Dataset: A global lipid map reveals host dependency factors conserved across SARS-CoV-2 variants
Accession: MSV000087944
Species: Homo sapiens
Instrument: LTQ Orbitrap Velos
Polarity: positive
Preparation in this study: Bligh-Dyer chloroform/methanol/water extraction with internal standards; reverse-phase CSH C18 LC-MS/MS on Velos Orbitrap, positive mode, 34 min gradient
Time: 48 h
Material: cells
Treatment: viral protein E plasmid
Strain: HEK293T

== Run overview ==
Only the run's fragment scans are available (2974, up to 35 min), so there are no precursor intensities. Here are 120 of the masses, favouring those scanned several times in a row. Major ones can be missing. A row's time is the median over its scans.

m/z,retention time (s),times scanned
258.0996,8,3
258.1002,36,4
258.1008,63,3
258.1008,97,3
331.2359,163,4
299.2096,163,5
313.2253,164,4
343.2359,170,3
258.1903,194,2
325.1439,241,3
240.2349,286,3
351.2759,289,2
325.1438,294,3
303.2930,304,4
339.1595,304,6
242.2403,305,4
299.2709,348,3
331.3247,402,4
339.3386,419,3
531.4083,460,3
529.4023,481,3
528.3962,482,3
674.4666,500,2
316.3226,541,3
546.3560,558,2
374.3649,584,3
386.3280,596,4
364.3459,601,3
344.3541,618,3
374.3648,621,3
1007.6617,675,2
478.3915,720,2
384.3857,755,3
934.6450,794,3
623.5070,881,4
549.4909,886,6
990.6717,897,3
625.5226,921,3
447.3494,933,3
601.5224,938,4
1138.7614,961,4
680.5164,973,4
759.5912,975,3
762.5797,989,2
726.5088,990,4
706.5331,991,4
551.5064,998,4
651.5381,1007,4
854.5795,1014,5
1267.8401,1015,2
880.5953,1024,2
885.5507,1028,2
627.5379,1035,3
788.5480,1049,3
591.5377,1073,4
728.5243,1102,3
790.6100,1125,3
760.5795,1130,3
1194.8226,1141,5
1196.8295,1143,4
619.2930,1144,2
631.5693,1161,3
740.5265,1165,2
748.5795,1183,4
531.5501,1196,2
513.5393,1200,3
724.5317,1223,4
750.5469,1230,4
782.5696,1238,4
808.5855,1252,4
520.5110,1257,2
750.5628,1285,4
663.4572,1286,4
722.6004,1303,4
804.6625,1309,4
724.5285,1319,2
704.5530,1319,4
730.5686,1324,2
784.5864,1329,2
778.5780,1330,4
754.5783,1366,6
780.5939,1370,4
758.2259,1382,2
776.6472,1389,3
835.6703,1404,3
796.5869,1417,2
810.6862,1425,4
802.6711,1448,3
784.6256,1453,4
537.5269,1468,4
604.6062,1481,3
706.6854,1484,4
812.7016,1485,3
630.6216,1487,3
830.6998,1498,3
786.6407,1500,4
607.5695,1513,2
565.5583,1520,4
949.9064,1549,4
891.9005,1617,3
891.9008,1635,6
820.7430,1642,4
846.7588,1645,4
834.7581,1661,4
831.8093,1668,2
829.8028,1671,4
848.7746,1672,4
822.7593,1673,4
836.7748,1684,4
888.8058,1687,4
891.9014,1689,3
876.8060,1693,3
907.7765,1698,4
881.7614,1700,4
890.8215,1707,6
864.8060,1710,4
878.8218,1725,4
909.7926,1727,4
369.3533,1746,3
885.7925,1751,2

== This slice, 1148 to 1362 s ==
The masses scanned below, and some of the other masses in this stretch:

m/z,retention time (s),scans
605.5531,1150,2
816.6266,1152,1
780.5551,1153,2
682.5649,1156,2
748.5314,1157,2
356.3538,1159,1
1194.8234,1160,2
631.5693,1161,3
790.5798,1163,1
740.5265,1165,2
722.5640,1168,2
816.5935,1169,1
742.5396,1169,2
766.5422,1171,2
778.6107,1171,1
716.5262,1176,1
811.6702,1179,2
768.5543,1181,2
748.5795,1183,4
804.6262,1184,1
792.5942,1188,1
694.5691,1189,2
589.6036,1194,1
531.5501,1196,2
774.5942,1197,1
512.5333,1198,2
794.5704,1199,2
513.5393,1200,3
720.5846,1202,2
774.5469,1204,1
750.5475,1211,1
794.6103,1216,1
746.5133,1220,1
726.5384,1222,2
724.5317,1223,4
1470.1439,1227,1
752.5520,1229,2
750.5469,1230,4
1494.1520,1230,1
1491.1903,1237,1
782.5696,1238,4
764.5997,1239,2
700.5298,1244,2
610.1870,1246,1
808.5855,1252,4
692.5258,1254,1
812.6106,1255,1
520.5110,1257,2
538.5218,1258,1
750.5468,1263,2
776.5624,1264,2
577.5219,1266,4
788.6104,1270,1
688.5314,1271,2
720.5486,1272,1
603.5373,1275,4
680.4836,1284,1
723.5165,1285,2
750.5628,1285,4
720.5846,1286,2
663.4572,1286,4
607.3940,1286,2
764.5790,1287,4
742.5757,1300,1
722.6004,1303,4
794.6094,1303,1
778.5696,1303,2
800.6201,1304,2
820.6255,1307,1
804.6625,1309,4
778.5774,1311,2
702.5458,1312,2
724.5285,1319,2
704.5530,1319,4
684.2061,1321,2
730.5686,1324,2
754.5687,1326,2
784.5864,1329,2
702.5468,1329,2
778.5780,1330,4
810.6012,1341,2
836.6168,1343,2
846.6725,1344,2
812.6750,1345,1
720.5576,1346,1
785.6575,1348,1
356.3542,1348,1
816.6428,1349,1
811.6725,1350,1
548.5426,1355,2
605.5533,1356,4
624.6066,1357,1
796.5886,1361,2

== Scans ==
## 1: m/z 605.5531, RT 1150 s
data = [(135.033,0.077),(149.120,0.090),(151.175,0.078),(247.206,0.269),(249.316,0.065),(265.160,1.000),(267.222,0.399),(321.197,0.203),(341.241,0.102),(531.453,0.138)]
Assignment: Best ion formula, uncertain: C39H73O4+.

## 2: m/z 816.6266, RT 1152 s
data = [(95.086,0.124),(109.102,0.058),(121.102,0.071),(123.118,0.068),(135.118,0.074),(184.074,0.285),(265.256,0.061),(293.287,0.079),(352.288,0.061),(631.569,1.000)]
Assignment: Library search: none. No confident formula. Low-mass fragments fit 135.118 C10H15+, 123.118 C9H15+, 121.102 C9H13+, 109.102 C8H13+, 95.086 C7H11+.

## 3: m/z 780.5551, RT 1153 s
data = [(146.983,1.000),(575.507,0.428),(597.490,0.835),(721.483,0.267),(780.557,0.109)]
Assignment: Likely formula C42H80NO8P ([M+Na]+, ion C42H80NNaO8P+). Likely class: Glycerophospholipids.
Annotated peaks: 146.983 = C2H5NaO4P+ | 575.507 = C37H67O4+ | 721.483 = C39H71NaO8P+ (loss of C3H9N) | 780.557 = C42H80NNaO8P+ precursor

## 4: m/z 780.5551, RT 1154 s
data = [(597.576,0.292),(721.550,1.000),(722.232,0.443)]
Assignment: Best ion formula, uncertain: C42H80NNaO8P+. This scan alone may not settle the call.

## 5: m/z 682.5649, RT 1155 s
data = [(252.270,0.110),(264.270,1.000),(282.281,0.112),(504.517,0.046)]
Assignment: Likely the lipid HexCer 34:1;O2 (C40H77NO8, [M+H-H2O]+).
Annotated peaks: 252.270 = C17H34N+ | 264.270 = C18H34N+ | 282.281 = C18H36NO+ | 504.517 = C34H66NO+

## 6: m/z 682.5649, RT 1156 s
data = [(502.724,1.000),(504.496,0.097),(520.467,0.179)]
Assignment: Ion formula C40H76NO7+; adduct and structure open. This scan alone may not settle the call. Much of the strong signal is not assigned to this ion.

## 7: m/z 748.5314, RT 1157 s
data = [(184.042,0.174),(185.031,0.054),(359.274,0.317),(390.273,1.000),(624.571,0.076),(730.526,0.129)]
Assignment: Ion formula C43H75NO7P+; adduct and structure open. This scan alone may not settle the call.

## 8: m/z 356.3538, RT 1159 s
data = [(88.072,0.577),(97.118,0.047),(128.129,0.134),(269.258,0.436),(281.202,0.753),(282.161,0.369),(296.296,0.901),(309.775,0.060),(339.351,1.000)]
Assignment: Ion formula C22H46NO2+; adduct and structure open.

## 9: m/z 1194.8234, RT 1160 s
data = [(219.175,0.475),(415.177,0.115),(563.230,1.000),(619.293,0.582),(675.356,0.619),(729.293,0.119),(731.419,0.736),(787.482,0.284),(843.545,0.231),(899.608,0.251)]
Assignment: Best ion formula, uncertain: C73H112NO12+.
Annotated peaks: 219.175 = C15H23O+ | 415.177 = C23H27O7+ | 675.356 = C40H51O9+ | 729.293 = C41H45O12+ | 731.419 = C44H59O9+ | 787.482 = C48H67O9+ | 843.545 = C52H75O9+ | 899.608 = C56H83O9+

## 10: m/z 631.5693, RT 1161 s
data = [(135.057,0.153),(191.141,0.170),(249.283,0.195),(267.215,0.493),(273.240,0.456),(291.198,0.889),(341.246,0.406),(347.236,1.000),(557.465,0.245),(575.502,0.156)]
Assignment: Ion formula C41H75O4+; adduct and structure open. This scan alone may not settle the call.

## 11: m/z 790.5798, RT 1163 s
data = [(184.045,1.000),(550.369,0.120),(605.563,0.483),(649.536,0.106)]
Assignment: Tentatively the lipid PC O-38:7 (C46H80NO7P, [M+H]+). This scan alone may not settle the call.
Annotated peaks: 550.369 = C31H53NO5P+ | 649.536 = C40H74O4P+

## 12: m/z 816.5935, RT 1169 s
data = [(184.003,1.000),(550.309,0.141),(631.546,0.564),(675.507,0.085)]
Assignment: Best ion formula, uncertain: C48H83NO7P+. This scan alone may not settle the call.
Annotated peaks: 184.003 = C3H7NO6P+ | 550.309 = C30H47O7P+• | 631.546 = C37H76O5P+

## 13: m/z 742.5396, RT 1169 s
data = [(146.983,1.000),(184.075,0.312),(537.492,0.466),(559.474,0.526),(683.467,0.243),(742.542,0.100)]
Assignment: Likely the lipid PC 31:0 (C39H78NO8P, [M+Na]+).
Annotated peaks: 146.983 = C2H5NaO4P+ | 537.492 = C34H65O4+ | 683.467 = C36H69NaO8P+ (loss of C3H9N) | 742.542 = C39H78NNaO8P+ precursor

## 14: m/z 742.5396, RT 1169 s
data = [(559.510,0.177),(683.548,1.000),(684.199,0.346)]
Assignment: Best ion formula, uncertain: C39H78NNaO8P+. This scan alone may not settle the call.

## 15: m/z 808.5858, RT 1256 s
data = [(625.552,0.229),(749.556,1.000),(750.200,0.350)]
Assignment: Best ion formula, uncertain: C44H84NNaO8P+. This scan alone may not settle the call. Much of the strong signal is not assigned to this ion.

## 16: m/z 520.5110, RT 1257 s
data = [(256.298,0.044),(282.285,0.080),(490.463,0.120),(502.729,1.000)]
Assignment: Ion formula C34H66NO2+; adduct and structure open. This scan alone may not settle the call. Much of the strong signal is not assigned to this ion.

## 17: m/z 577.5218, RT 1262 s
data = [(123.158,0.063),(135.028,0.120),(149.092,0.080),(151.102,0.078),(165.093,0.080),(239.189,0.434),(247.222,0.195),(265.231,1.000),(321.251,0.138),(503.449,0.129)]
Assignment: Ion formula C37H69O4+; adduct and structure open. This scan alone may not settle the call. Much of the strong signal is not assigned to this ion.

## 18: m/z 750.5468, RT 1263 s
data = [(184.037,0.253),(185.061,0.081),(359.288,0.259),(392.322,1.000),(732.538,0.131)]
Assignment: Best ion formula, uncertain: C43H77NO7P+. Likely class: Glycerophospholipids. This scan alone may not settle the call.
Annotated peaks: 185.061 = C12H9O2+ | 732.538 = C43H75NO6P+ (loss of H2O)

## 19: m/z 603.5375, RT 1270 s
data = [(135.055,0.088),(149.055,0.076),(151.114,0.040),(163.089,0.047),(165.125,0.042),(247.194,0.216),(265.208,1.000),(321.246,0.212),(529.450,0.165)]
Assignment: Best ion formula, uncertain: C39H71O4+. This scan alone may not settle the call. Much of the strong signal is not assigned to this ion.

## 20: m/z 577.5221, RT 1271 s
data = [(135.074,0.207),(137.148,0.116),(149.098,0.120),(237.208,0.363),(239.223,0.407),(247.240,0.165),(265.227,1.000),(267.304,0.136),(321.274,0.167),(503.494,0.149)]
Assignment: Ion formula C37H69O4+; adduct and structure open. This scan alone may not settle the call. Much of the strong signal is not assigned to this ion.

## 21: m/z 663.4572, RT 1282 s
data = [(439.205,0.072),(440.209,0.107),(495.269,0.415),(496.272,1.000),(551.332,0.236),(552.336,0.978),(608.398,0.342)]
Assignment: [M+H]+ of C42H63O4P, probably Tris(2,4-di-tert-butylphenyl)phosphate, CC(C)(C)c1ccc(OP(=O)(Oc2ccc(C(C)(C)C)cc2C(C)(C)C)Oc2ccc(C(C)(C)C)cc2C(C)(C)C)c(C(C)(C)C)c1.

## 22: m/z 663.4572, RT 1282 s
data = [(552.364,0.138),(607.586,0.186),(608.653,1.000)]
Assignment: Ion formula C42H64O4P+; adduct and structure open. This scan alone may not settle the call. Much of the strong signal is not assigned to this ion.

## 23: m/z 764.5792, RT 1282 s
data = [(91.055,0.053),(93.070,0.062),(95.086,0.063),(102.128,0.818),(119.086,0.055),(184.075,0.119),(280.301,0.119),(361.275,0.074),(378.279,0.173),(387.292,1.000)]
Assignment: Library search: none. No confident formula. Low-mass fragments fit 119.086 C9H11+, 102.128 C6H16N+, 95.086 C7H11+, 93.070 C7H9+, 91.055 C7H7+.

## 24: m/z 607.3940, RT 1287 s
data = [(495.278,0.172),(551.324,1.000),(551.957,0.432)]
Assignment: Best ion formula, uncertain: C38H56O4P+. This scan alone may not settle the call.

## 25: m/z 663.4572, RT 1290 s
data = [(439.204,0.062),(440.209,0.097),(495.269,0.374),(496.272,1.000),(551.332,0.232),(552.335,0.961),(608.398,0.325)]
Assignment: [M+H]+ of C42H63O4P, probably Tris(2,4-di-tert-butylphenyl)phosphate, CC(C)(C)c1ccc(OP(=O)(Oc2ccc(C(C)(C)C)cc2C(C)(C)C)Oc2ccc(C(C)(C)C)cc2C(C)(C)C)c(C(C)(C)C)c1.

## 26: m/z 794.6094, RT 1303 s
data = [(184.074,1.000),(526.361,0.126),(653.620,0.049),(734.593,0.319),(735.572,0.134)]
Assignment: [M+H]+ of PC O-38:5, C46H84NO7P (rule-based lipid annotation).
Annotated peaks: 184.074 = C5H15NO4P+ | 735.572 = C44H80O6P+ (loss of C2H5NO)

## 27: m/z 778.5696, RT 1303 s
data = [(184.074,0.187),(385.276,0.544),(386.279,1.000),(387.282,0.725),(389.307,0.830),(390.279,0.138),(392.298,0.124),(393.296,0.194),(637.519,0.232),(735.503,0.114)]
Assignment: Best ion formula, uncertain: C45H79NO7P+. What was isolated is the M+2 isotope of that ion.

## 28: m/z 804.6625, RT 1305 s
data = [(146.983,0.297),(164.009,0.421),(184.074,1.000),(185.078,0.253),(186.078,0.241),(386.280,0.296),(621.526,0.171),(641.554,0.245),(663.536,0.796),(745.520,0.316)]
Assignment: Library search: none. No confident formula.

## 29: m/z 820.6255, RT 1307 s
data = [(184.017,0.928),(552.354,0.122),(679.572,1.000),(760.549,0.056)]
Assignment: Likely the lipid PC O-40:6 (C48H86NO7P, [M+H]+). This scan alone may not settle the call.
Annotated peaks: 184.017 = C7H7NO3P+ | 679.572 = C45H75O4+

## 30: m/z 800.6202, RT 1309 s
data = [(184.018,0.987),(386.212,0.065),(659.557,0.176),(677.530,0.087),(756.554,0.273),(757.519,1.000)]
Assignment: Ion formula C45H87NO8P+; adduct and structure open. This scan alone may not settle the call. Much of the strong signal is not assigned to this ion.

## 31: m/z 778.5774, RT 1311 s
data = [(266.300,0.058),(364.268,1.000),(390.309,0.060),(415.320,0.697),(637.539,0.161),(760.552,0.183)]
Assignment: Ion formula C45H81NO7P+; adduct and structure open. This scan alone may not settle the call.

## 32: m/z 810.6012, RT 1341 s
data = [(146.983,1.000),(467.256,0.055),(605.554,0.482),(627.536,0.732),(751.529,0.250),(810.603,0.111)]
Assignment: Best ion formula, uncertain: C44H86NNaO8P+. This scan alone may not settle the call.
Annotated peaks: 146.983 = C2H5NaO4P+ | 467.256 = C23H41NaO6P+ | 605.554 = C39H73O4+ | 751.529 = C41H77NaO8P+ (loss of C3H9N) | 810.603 = C44H86NNaO8P+ precursor

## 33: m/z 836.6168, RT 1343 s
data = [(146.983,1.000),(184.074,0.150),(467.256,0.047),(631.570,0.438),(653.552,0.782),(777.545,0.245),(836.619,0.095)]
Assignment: Likely formula C46H88NO8P ([M+Na]+, ion C46H88NNaO8P+). Likely class: Glycerophospholipids. This scan alone may not settle the call.
Annotated peaks: 146.983 = C2H5NaO4P+ | 467.256 = C23H41NaO6P+ | 631.570 = C41H75O4+ | 777.545 = C43H79NaO8P+ (loss of C3H9N) | 836.619 = C46H88NNaO8P+ precursor

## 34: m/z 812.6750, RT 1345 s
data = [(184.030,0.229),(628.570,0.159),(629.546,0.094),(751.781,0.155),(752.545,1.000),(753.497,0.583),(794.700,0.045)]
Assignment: Best ion formula, uncertain: C47H92N2O6P+. What was isolated is the M+1 isotope of that ion.

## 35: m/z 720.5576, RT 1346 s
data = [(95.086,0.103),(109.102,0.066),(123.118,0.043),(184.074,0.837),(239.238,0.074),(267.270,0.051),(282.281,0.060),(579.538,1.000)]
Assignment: Ion formula C39H79NO8P+; adduct and structure open. Likely class: Glycerophospholipids.
Annotated peaks: 95.086 = C7H11+ | 109.102 = C8H13+ | 123.118 = C9H15+ | 184.074 = C5H15NO4P+ | 239.238 = C16H31O+ | 267.270 = C18H35O+ | 282.281 = C18H36NO+ | 579.538 = C37H71O4+

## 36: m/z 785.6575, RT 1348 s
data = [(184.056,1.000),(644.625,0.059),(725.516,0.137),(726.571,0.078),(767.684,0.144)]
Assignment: Ion formula C45H90N2O6P+; adduct and structure open. This scan alone may not settle the call. Much of the strong signal is not assigned to this ion.

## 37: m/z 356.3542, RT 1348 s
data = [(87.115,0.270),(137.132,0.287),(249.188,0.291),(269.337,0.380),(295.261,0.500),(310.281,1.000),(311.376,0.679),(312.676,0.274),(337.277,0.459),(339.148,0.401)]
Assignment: Best ion formula, uncertain: C22H46NO2+. Much of the strong signal is not assigned to this ion.

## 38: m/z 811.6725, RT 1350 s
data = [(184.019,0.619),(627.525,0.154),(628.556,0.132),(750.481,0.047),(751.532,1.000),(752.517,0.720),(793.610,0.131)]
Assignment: Best ion formula, uncertain: C47H92N2O6P+. This scan alone may not settle the call. Much of the strong signal is not assigned to this ion.

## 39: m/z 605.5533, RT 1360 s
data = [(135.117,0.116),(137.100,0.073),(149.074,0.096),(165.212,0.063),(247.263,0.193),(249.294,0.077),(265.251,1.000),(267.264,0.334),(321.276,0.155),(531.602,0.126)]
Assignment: Best ion formula, uncertain: C39H73O4+.

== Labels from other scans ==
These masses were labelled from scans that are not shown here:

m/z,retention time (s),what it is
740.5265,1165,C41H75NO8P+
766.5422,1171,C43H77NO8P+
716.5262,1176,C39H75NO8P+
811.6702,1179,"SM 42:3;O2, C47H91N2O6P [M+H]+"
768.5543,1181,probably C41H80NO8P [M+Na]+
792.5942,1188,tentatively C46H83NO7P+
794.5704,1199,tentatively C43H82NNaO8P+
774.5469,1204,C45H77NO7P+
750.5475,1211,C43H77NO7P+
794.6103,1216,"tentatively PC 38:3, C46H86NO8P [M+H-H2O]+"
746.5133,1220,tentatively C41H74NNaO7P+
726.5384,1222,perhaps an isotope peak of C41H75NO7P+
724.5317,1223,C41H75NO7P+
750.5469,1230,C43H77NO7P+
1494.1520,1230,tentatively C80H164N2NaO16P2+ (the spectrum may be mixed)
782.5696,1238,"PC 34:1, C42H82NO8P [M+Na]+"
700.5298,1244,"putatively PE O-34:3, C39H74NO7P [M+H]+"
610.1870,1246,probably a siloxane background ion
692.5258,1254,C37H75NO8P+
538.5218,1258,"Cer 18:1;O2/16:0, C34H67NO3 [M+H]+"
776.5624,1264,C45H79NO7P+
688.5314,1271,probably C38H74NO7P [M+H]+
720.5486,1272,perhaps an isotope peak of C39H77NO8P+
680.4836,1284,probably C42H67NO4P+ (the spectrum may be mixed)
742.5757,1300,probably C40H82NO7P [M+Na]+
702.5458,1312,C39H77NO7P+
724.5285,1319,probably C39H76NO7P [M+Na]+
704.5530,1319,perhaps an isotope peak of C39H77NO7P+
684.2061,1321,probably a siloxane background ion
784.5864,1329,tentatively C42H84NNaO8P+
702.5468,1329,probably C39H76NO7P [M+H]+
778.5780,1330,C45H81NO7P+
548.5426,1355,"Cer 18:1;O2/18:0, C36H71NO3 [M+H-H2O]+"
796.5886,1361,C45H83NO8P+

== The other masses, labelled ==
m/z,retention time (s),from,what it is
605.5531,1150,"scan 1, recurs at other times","tentatively C39H73O4+ (perhaps background, or a peak's tail)"
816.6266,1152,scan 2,unknown
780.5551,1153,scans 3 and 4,probably C42H80NO8P [M+Na]+
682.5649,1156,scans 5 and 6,"likely HexCer 34:1;O2, C40H77NO8 [M+H-H2O]+"
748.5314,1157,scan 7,probably C43H75NO7P+
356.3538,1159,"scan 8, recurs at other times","probably C22H46NO2+ (perhaps background, or a peak's tail)"
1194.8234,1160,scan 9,tentatively C73H112NO12+
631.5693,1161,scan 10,probably C41H75O4+
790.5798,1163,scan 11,"tentatively PC O-38:7, C46H80NO7P [M+H]+"
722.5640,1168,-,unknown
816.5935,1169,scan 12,tentatively C48H83NO7P+
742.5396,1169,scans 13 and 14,"likely PC 31:0, C39H78NO8P [M+Na]+"
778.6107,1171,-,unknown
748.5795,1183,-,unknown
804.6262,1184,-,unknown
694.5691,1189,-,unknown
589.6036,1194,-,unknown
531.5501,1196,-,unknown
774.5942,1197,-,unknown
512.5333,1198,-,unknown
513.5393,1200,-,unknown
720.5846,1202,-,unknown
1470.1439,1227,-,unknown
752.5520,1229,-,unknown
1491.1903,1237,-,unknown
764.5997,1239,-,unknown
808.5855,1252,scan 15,tentatively C44H84NNaO8P+ (the spectrum may be mixed)
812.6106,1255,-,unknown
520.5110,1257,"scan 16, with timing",probably [M+H-H2O]+ of the molecule that gives 538.5218 (Cer 18:1;O2/16:0)
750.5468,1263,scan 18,tentatively C43H77NO7P+
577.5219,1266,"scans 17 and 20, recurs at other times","probably C37H69O4+ (the spectrum may be mixed) (perhaps background, or a peak's tail)"
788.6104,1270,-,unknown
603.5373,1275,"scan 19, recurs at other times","tentatively C39H71O4+ (the spectrum may be mixed) (perhaps background, or a peak's tail)"
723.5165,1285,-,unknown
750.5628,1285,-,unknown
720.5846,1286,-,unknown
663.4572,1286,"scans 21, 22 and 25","likely Tris(2,4-di-tert-butylphenyl)phosphate, C42H63O4P [M+H]+, usually a lab contaminant"
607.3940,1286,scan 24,tentatively C38H56O4P+
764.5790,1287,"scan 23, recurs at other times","unknown (perhaps background, or a peak's tail)"
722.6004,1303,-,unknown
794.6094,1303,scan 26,"PC O-38:5, C46H84NO7P [M+H]+"
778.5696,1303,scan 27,perhaps an isotope peak of C45H79NO7P+
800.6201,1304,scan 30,probably C45H87NO8P+ (the spectrum may be mixed)
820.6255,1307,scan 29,"likely PC O-40:6, C48H86NO7P [M+H]+"
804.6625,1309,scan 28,unknown
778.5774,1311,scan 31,probably C45H81NO7P+
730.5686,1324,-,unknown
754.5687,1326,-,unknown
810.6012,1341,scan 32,tentatively C44H86NNaO8P+
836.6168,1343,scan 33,probably C46H88NO8P [M+Na]+
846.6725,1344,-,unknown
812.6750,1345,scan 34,perhaps an isotope peak of C47H92N2O6P+
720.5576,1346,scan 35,C39H79NO8P+
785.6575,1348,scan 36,probably C45H90N2O6P+ (the spectrum may be mixed)
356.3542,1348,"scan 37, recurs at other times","tentatively C22H46NO2+ (the spectrum may be mixed) (perhaps background, or a peak's tail)"
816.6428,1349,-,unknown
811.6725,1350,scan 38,tentatively C47H92N2O6P+ (the spectrum may be mixed)
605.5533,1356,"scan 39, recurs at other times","tentatively C39H73O4+ (perhaps background, or a peak's tail)"
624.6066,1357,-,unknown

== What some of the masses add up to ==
- At 1258 s, 2 masses probably come from one molecule, Cer 18:1;O2/16:0 (C34H67NO3): 538.5218 [M+H]+ and 520.5110 [M+H-H2O]+.